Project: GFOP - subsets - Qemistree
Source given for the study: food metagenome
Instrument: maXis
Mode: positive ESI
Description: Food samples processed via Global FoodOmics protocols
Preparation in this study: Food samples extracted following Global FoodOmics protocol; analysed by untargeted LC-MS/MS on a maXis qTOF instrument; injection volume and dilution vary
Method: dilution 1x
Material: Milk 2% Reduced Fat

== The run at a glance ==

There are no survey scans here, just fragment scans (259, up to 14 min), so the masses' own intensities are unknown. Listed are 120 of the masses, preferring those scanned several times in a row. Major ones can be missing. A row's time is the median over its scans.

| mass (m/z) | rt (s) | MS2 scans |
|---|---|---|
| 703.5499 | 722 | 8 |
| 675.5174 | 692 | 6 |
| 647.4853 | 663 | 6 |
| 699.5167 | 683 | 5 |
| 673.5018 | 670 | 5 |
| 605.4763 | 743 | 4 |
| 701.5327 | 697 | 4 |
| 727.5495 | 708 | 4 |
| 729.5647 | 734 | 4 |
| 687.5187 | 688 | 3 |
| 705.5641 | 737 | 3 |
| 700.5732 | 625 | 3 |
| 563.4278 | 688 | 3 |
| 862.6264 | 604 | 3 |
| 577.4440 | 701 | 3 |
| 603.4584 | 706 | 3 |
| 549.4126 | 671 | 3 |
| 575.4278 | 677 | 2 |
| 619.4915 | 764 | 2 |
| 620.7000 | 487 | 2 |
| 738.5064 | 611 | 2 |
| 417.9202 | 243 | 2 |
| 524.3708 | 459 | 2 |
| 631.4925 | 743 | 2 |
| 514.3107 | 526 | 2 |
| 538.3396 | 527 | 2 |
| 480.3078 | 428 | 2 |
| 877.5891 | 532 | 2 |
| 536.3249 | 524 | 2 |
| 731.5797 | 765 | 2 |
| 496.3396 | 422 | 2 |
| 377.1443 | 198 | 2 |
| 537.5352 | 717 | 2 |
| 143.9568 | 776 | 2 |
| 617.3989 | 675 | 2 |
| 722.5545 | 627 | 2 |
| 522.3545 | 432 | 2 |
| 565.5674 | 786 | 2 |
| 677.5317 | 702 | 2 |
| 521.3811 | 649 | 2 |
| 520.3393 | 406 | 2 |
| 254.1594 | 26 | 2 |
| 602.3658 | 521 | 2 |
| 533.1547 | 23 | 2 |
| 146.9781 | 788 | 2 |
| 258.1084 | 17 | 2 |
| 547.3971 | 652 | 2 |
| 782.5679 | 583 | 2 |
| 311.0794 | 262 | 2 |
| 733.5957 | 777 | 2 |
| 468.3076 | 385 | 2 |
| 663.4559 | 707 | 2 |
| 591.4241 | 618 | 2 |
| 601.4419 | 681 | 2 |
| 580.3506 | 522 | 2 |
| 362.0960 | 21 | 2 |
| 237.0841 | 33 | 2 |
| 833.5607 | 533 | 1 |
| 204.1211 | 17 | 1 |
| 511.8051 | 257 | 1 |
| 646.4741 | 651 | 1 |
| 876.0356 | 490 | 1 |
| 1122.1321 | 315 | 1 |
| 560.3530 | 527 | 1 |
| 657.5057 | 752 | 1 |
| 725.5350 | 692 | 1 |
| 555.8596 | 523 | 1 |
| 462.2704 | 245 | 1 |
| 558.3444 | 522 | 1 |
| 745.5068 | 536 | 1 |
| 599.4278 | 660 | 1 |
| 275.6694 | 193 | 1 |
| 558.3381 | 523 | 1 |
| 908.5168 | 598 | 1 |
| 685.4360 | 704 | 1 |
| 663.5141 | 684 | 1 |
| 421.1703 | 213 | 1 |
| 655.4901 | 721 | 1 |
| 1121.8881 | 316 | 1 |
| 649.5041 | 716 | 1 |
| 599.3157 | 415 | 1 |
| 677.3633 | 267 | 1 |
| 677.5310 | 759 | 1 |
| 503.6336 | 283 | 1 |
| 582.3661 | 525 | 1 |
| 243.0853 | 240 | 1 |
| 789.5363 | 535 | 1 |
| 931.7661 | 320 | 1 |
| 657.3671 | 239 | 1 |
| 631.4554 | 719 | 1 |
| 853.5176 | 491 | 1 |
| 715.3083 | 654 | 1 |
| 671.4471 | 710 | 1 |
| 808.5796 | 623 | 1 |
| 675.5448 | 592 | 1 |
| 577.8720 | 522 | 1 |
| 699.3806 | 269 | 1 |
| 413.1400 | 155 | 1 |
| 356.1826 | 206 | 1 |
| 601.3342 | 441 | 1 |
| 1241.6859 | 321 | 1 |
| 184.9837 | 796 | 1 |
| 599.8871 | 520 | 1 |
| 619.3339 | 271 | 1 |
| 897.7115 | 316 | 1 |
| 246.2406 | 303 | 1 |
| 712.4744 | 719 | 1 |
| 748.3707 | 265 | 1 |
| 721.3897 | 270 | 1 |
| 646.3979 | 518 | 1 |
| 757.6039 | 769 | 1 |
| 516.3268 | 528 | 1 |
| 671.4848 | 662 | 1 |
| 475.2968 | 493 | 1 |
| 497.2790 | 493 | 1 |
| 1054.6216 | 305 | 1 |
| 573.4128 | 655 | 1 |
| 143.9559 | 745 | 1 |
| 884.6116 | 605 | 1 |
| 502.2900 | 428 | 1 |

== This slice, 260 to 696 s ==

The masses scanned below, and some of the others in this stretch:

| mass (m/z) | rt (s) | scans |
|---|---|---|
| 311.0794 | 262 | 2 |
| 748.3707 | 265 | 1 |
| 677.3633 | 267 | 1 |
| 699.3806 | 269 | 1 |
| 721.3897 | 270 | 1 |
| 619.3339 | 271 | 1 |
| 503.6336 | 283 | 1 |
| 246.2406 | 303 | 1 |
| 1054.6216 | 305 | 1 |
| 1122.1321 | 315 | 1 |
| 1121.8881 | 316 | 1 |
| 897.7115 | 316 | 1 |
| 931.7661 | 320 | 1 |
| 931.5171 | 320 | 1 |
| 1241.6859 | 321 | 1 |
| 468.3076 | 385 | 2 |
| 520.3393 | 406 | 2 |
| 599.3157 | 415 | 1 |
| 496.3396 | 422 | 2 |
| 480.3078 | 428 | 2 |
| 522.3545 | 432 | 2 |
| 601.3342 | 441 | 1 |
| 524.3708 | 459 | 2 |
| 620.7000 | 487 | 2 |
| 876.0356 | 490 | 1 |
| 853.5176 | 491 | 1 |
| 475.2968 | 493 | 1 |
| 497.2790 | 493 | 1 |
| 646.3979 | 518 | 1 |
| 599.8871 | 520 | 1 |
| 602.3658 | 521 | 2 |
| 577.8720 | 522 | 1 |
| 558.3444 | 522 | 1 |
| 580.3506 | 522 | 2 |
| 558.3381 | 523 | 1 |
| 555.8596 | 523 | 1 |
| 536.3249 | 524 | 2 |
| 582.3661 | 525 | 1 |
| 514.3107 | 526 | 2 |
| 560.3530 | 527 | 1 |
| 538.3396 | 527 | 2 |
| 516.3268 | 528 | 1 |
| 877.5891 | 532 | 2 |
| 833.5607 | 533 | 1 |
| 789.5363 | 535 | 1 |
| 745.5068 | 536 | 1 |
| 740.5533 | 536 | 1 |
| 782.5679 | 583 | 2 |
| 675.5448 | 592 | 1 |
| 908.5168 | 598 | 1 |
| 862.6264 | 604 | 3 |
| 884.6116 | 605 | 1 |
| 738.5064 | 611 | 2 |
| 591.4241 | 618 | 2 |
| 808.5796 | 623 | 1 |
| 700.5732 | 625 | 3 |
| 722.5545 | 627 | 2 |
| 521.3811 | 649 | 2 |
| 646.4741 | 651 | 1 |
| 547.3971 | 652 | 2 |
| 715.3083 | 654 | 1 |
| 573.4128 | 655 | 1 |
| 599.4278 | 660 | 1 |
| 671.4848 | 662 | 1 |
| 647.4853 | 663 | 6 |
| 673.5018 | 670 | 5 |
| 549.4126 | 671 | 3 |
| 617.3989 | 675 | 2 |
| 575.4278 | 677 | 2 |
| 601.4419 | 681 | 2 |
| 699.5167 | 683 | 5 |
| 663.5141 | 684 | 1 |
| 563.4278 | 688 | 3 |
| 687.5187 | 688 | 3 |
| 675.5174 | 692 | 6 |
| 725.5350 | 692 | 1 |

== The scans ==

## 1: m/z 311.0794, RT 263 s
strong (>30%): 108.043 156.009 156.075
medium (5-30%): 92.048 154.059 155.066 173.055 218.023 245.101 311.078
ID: Likely Sulfadimethoxine, COc1cc(NS(=O)(=O)c2ccc(N)cc2)nc(OC)n1 (C12H14N4O4S, [M+H]+). Class: Benzene and substituted derivatives.
Possible structures for C12H14N4O4S [M+H]+ (probability): Sulfadimethoxine, COc1cc(NS(=O)(=O)c2ccc(N)cc2)nc(OC)n1 78%; sulphamoprine, COc1cc(OC)nc(NS(=O)(=O)c2ccc(N)cc2)n1 9%; Sulfadoxine, COc1ncnc(NS(=O)(=O)c2ccc(N)cc2)c1OC 5%; none of these 8%
Peaks: m/z 311.078 C12H15N4O4S+ (precursor); m/z 245.101 C12H13N4O2+ (loss of H2O2S); m/z 173.055 C6H9N2O4+ (loss of C6H6N2S); m/z 156.075 C6H10N3O2+ (loss of C6H5NO2S); m/z 156.009 C6H6NO2S+ (loss of C6H9N3O2); m/z 154.059 C6H8N3O2+ (loss of C6H7NO2S); m/z 108.043 C6H6NO+; m/z 92.048 C6H6N+

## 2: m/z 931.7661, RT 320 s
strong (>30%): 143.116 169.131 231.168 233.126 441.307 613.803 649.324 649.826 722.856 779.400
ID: Unassigned.

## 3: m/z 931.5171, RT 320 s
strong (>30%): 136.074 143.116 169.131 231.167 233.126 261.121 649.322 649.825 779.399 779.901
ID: Not annotated.

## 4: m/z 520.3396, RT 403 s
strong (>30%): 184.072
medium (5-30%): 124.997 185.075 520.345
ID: Likely the lipid LPC 18:2 (C26H50NO7P, [M+H]+).
Peaks: m/z 124.997 C2H6O4P+

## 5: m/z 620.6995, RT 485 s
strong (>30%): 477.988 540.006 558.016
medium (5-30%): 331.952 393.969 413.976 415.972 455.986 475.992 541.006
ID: Likely inorganic or metal-containing ion.

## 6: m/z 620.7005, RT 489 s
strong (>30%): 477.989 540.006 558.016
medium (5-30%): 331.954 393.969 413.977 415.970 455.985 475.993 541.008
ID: Likely inorganic or metal-containing ion.

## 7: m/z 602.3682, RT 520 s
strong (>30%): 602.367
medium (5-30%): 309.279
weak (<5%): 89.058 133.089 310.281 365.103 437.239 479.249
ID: Low-mass fragments fit 89.058 C4H9O2+. Ranked ion formulas (unconfirmed): C34H52NO8+, score 0.11.

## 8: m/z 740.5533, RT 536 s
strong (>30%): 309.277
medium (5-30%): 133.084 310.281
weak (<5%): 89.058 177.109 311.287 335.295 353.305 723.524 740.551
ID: Unassigned.

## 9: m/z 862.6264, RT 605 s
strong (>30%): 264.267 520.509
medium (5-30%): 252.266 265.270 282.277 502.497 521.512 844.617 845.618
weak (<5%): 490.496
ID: [M+H]+ of Hex2Cer 18:1;O2/16:0, C46H87NO13; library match, given at the level the spectrum supports. (dihexosylceramide).
Peaks: m/z 520.509 C34H66NO2+; m/z 502.497 C34H64NO+; m/z 490.496 C33H64NO+; m/z 282.277 C18H36NO+; m/z 264.267 C18H34N+; m/z 252.266 C17H34N+

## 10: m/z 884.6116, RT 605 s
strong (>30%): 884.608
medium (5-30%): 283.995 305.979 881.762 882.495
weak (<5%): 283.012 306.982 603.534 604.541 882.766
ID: Elutes with scan 9, and the two masses fit one molecule, C46H87NO13, as [M+H]+ there and [M+Na]+ here. A weak lead: Hex2Cer 34:1;O2, C46H87NO13, [M+Na]+. Another ion of the same compound would help confirm this.
Peaks: m/z 884.608 C46H87NNaO13+ (precursor); m/z 604.541 C35H74NO6+; m/z 603.534 C39H71O4+

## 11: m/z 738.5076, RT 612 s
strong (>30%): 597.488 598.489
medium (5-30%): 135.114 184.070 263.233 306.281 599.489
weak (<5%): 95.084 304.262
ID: Ion formula C41H73NO8P+; adduct and structure open.

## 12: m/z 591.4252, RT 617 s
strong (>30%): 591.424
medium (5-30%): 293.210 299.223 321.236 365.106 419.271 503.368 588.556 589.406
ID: Tentative composition C33H60NaO7+. This scan alone may not settle the call.
Peaks: m/z 591.424 C33H60NaO7+ (precursor); m/z 419.271 C23H40NaO5+ (loss of C10H20O2); m/z 293.210 C18H29O3+

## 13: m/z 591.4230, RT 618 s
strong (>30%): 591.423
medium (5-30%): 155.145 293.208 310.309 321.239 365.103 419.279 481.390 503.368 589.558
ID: Tentative composition C33H60NaO7+. This scan alone may not settle the call.

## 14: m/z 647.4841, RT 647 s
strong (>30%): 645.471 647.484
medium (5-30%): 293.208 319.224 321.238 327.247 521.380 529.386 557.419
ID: Ranked ion formulas (unconfirmed): C39H67O7+, score 0.26.

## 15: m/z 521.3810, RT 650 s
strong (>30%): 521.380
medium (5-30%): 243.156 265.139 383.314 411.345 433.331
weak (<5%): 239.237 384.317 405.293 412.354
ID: Tentative composition C29H54NaO6+.
Peaks: m/z 521.380 C29H54NaO6+ (precursor); m/z 433.331 C27H45O4+; m/z 411.345 C25H47O4+ (loss of C4H7NaO2); m/z 405.293 C23H42NaO4+ (loss of C6H12O2); m/z 239.237 C16H31O+

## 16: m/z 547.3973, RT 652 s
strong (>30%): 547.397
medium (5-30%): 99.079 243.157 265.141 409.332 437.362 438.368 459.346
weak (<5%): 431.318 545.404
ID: Tentative composition C31H56NaO6+.
Peaks: m/z 547.397 C31H56NaO6+ (precursor); m/z 459.346 C29H47O4+; m/z 437.362 C27H49O4+ (loss of C4H7NaO2); m/z 243.157 C13H23O4+; m/z 99.079 C6H11O+

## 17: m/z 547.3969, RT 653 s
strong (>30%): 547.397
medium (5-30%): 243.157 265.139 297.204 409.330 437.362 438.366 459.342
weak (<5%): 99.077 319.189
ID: Tentative composition C31H56NaO6+.
Peaks: m/z 547.397 C31H56NaO6+ (precursor); m/z 437.362 C27H49O4+ (loss of C4H7NaO2); m/z 409.330 C25H45O4+ (loss of C6H11NaO2); m/z 297.204 C17H29O4+

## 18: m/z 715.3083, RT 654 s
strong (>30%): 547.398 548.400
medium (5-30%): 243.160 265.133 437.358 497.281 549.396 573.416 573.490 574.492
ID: Not annotated.

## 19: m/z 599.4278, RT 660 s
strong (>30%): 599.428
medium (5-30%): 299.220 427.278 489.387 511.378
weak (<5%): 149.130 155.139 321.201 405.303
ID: Tentative composition C35H60NaO6+.
Peaks: m/z 599.428 C35H60NaO6+ (precursor); m/z 511.378 C33H51O4+; m/z 427.278 C25H40NaO4+ (loss of C10H20O2)

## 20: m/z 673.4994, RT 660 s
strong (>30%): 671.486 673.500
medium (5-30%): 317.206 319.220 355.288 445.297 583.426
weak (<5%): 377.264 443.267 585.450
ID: Tentative composition C39H70NaO7+. This scan alone may not settle the call.

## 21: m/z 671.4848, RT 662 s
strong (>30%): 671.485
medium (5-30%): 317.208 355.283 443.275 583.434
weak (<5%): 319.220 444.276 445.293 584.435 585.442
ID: Tentative composition C39H68NaO7+.
Peaks: m/z 671.485 C39H68NaO7+ (precursor); m/z 583.434 C37H59O5+; m/z 443.275 C25H40NaO5+; m/z 355.283 C21H39O4+

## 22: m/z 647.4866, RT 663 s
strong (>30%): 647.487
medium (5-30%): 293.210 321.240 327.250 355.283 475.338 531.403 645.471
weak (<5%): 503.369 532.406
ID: Ranked ion formulas (unconfirmed): C39H67O7+, score 0.43.

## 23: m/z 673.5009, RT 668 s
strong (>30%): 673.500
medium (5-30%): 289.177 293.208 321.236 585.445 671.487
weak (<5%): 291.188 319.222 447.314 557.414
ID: Tentative composition C39H70NaO7+. This scan alone may not settle the call.
Peaks: m/z 673.500 C39H70NaO7+ (precursor); m/z 557.414 C33H58NaO5+ (loss of C6H12O2); m/z 291.188 C16H28NaO3+

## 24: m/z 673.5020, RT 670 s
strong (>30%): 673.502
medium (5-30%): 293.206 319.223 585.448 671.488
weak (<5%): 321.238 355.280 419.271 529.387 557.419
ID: Tentative composition C39H70NaO7+. This scan alone may not settle the call.
Peaks: m/z 673.502 C39H70NaO7+ (precursor); m/z 529.387 C31H54NaO5+ (loss of C8H16O2)

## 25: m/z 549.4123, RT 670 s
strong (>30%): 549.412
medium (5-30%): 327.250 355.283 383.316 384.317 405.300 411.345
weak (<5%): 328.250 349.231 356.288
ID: Ion formula C31H58NaO6+; adduct and structure open. Class: Glycerolipids. This scan alone may not settle the call.
Peaks: m/z 549.412 C31H58NaO6+ (precursor); m/z 355.283 C21H39O4+ (loss of C10H19NaO2); m/z 349.231 C19H34NaO4+

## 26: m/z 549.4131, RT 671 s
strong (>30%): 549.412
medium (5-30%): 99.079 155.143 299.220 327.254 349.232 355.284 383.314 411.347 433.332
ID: Tentative composition C31H58NaO6+.
Peaks: m/z 549.412 C31H58NaO6+ (precursor); m/z 411.347 C25H47O4+ (loss of C6H11NaO2); m/z 355.284 C21H39O4+ (loss of C10H19NaO2); m/z 349.232 C19H34NaO4+; m/z 299.220 C17H31O4+; m/z 155.143 C10H19O+; m/z 99.079 C6H11O+

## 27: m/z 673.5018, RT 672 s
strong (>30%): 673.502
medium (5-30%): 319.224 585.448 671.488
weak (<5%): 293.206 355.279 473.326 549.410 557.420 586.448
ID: Tentative composition C39H70NaO7+.

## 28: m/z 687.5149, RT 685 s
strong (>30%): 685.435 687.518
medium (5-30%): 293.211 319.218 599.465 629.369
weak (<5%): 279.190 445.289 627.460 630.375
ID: Tentative composition C40H72NaO7+. This scan alone may not settle the call.

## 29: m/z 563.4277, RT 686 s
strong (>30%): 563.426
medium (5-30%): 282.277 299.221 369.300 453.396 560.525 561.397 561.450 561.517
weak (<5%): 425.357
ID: Ion formula C32H60NaO6+; adduct and structure open. This scan alone may not settle the call.

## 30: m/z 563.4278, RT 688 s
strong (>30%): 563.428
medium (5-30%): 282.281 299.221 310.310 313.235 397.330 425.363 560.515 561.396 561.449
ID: Ion formula C32H60NaO6+; adduct and structure open. Class: Glycerolipids. This scan alone may not settle the call.
Peaks: m/z 563.428 C32H60NaO6+ (precursor); m/z 425.363 C26H49O4+ (loss of C6H11NaO2); m/z 397.330 C24H45O4+ (loss of C8H15NaO2); m/z 299.221 C17H31O4+

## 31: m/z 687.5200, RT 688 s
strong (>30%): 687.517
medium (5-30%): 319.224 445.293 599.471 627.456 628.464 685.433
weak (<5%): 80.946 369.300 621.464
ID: Tentative composition C40H72NaO7+.
Peaks: m/z 687.517 C40H72NaO7+ (precursor); m/z 627.456 C37H64NaO6+ (loss of C3H8O); m/z 445.293 C25H42NaO5+; m/z 369.300 C22H41O4+

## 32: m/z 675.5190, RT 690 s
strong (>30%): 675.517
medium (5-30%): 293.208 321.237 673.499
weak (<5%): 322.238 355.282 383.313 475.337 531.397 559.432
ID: Tentative composition C39H72NaO7+. Class: Glycerolipids. This scan alone may not settle the call.
Peaks: m/z 675.517 C39H72NaO7+ (precursor); m/z 559.432 C33H60NaO5+ (loss of C6H12O2); m/z 531.397 C31H56NaO5+ (loss of C8H16O2); m/z 475.337 C27H48NaO5+

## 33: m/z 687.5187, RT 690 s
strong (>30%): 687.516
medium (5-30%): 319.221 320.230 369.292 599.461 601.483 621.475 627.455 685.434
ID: Tentative composition C40H72NaO7+.
Peaks: m/z 687.516 C40H72NaO7+ (precursor); m/z 627.455 C37H64NaO6+ (loss of C3H8O)

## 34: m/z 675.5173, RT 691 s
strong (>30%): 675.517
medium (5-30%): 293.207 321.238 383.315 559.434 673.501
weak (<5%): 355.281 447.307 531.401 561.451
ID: Tentative composition C39H72NaO7+.
Peaks: m/z 675.517 C39H72NaO7+ (precursor); m/z 561.451 C35H61O5+; m/z 531.401 C31H56NaO5+ (loss of C8H16O2); m/z 447.307 C25H44NaO5+; m/z 383.315 C23H43O4+

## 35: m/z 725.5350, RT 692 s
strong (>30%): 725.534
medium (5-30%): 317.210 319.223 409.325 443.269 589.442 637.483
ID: Tentative composition C43H74NaO7+. This scan alone may not settle the call.
Peaks: m/z 317.210 C20H29O3+

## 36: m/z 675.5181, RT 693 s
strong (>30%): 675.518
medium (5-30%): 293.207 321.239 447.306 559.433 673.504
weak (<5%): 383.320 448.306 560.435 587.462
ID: Tentative composition C39H72NaO7+.
Peaks: m/z 675.518 C39H72NaO7+ (precursor); m/z 559.433 C33H60NaO5+ (loss of C6H12O2); m/z 447.306 C25H44NaO5+

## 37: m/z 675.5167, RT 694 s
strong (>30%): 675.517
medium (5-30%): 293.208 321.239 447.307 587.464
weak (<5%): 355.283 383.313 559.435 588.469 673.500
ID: Tentative composition C39H72NaO7+.
Peaks: m/z 675.517 C39H72NaO7+ (precursor); m/z 447.307 C25H44NaO5+; m/z 355.283 C21H39O4+

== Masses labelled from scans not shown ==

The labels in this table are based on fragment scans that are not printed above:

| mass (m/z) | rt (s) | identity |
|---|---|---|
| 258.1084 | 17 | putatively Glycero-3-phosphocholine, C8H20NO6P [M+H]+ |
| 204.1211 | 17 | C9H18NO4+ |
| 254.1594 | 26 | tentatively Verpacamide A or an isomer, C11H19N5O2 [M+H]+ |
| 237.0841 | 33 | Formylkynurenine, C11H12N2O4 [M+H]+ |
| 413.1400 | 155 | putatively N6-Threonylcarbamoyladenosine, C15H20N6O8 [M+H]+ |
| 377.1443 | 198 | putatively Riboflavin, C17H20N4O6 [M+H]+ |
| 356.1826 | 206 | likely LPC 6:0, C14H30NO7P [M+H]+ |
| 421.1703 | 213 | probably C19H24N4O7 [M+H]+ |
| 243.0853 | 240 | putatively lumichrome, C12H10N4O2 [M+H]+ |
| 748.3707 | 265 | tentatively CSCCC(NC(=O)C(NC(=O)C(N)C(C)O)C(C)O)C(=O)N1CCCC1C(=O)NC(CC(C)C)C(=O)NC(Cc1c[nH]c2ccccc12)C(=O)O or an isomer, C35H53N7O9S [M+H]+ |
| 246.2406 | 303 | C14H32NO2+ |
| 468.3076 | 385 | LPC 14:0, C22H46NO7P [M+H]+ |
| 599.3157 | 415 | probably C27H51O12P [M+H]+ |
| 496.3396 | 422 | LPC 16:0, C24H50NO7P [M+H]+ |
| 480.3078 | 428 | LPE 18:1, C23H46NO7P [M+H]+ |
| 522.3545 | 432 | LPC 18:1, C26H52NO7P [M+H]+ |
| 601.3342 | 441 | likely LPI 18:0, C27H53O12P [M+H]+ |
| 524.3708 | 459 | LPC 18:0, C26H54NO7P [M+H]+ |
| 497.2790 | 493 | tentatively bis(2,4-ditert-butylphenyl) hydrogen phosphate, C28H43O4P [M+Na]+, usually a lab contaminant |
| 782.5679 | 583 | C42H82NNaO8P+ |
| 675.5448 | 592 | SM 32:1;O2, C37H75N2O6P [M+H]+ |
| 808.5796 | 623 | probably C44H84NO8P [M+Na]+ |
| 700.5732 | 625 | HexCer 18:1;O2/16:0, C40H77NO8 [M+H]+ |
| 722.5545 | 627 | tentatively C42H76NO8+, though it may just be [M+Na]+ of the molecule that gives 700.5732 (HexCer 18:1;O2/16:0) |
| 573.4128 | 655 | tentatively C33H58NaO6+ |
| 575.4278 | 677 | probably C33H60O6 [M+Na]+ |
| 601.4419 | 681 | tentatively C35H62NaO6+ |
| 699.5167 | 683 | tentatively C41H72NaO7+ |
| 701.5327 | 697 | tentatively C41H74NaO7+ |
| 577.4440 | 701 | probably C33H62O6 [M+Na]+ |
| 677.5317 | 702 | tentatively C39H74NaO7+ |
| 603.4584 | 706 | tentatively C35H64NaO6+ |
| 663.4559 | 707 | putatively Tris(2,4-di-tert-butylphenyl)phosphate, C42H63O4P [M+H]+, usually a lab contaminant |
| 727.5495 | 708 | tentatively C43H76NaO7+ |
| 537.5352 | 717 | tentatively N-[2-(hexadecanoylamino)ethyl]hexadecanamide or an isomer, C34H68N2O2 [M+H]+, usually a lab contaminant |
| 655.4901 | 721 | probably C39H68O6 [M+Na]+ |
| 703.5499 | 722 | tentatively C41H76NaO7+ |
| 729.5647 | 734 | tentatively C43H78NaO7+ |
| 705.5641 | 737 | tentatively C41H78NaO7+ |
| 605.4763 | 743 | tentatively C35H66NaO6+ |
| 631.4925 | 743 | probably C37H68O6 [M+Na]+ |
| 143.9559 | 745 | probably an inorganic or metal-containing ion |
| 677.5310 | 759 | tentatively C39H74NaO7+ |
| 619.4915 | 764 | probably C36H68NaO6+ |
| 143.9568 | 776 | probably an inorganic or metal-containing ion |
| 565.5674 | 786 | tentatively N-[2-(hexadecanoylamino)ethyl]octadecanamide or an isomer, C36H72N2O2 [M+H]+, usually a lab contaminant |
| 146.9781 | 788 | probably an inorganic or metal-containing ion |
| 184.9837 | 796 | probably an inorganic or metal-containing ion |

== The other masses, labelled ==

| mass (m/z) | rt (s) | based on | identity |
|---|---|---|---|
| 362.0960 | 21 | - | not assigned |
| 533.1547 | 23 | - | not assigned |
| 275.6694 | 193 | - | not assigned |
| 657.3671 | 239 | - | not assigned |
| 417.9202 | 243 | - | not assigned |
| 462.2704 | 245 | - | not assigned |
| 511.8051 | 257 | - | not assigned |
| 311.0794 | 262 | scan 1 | likely Sulfadimethoxine, C12H14N4O4S [M+H]+, often an added standard |
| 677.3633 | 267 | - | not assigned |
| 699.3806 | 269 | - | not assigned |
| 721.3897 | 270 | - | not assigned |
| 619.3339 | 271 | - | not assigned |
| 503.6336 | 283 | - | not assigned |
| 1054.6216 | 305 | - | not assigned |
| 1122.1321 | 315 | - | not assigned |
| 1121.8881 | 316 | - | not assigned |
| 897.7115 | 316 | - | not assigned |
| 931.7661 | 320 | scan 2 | not assigned |
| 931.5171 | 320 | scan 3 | not assigned |
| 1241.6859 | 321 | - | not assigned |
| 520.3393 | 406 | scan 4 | likely LPC 18:2, C26H50NO7P [M+H]+ |
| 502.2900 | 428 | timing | probably [M+Na]+ of the molecule that gives 480.3078 (LPE 18:1) |
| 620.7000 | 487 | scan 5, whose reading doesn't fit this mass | not assigned |
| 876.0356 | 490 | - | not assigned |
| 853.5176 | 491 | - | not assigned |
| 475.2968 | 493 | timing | probably [M+H]+ of the molecule that gives 497.2790 (C28H43O4P), usually a lab contaminant |
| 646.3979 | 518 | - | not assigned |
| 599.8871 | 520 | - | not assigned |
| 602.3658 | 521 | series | likely an ethoxylated polymer, in a series with steps of C2H4O |
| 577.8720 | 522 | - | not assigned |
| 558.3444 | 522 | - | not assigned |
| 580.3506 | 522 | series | likely an ethoxylated polymer, in a series with steps of C2H4O |
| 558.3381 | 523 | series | likely an ethoxylated polymer, in a series with steps of C2H4O |
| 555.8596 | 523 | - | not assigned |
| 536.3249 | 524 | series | likely an ethoxylated polymer, in a series with steps of C2H4O |
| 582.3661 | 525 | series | likely an ethoxylated polymer, in a series with steps of C2H4O |
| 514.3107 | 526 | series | likely an ethoxylated polymer, in a series with steps of C2H4O |
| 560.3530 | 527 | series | likely an ethoxylated polymer, in a series with steps of C2H4O |
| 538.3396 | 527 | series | likely an ethoxylated polymer, in a series with steps of C2H4O |
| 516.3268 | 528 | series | likely an ethoxylated polymer, in a series with steps of C2H4O |
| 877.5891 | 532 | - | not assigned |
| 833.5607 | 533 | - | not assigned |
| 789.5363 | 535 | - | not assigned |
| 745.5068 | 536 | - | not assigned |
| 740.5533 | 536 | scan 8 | not assigned |
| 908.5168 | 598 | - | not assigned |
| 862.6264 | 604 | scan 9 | putatively Hex2Cer 18:1;O2/16:0, C46H87NO13 [M+H]+ |
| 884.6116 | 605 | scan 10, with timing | probably [M+Na]+ of the molecule that gives 862.6264 (putatively Hex2Cer 18:1;O2/16:0) |
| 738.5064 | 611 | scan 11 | probably C41H73NO8P+ |
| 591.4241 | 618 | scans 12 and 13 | tentatively C33H60NaO7+ |
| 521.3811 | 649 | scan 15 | tentatively C29H54NaO6+ |
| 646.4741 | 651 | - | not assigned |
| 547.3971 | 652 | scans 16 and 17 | tentatively C31H56NaO6+ |
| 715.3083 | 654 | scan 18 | not assigned |
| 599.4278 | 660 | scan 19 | tentatively C35H60NaO6+ |
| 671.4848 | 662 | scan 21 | tentatively C39H68NaO7+ |
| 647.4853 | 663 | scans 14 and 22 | not assigned |
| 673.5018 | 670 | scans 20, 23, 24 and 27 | tentatively C39H70NaO7+ |
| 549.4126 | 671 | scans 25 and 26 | probably C31H58NaO6+ |
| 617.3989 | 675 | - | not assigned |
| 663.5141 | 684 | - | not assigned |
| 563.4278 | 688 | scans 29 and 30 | probably C32H60NaO6+ |
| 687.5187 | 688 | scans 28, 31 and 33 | tentatively C40H72NaO7+ |
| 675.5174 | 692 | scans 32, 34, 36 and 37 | tentatively C39H72NaO7+ |
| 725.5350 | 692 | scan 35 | tentatively C43H74NaO7+ |
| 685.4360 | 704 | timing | probably [M+Na]+ of the molecule that gives 663.4559 (putatively Tris(2,4-di-tert-butylphenyl)phosphate), usually a lab contaminant |
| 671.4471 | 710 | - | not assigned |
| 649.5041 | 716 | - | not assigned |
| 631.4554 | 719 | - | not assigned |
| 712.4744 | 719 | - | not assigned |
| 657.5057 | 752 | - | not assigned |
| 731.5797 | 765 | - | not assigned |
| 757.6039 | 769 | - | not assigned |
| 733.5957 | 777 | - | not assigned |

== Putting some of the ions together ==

- At 428 s, 2 masses probably come from one molecule, LPE 18:1 (C23H46NO7P): 480.3078 [M+H]+ and 502.2900 [M+Na]+.
- At 493 s, 2 masses probably come from one molecule, tentatively bis(2,4-ditert-butylphenyl) hydrogen phosphate (C28H43O4P), usually a lab contaminant: 497.2790 [M+Na]+ and 475.2968 [M+H]+.
- At 604 s, 2 masses probably come from one molecule, putatively Hex2Cer 18:1;O2/16:0 (C46H87NO13): 862.6264 [M+H]+ and 884.6116 [M+Na]+.
- At 707 s, 2 masses probably come from one molecule, putatively Tris(2,4-di-tert-butylphenyl)phosphate (C42H63O4P), usually a lab contaminant: 663.4559 [M+H]+ and 685.4360 [M+Na]+.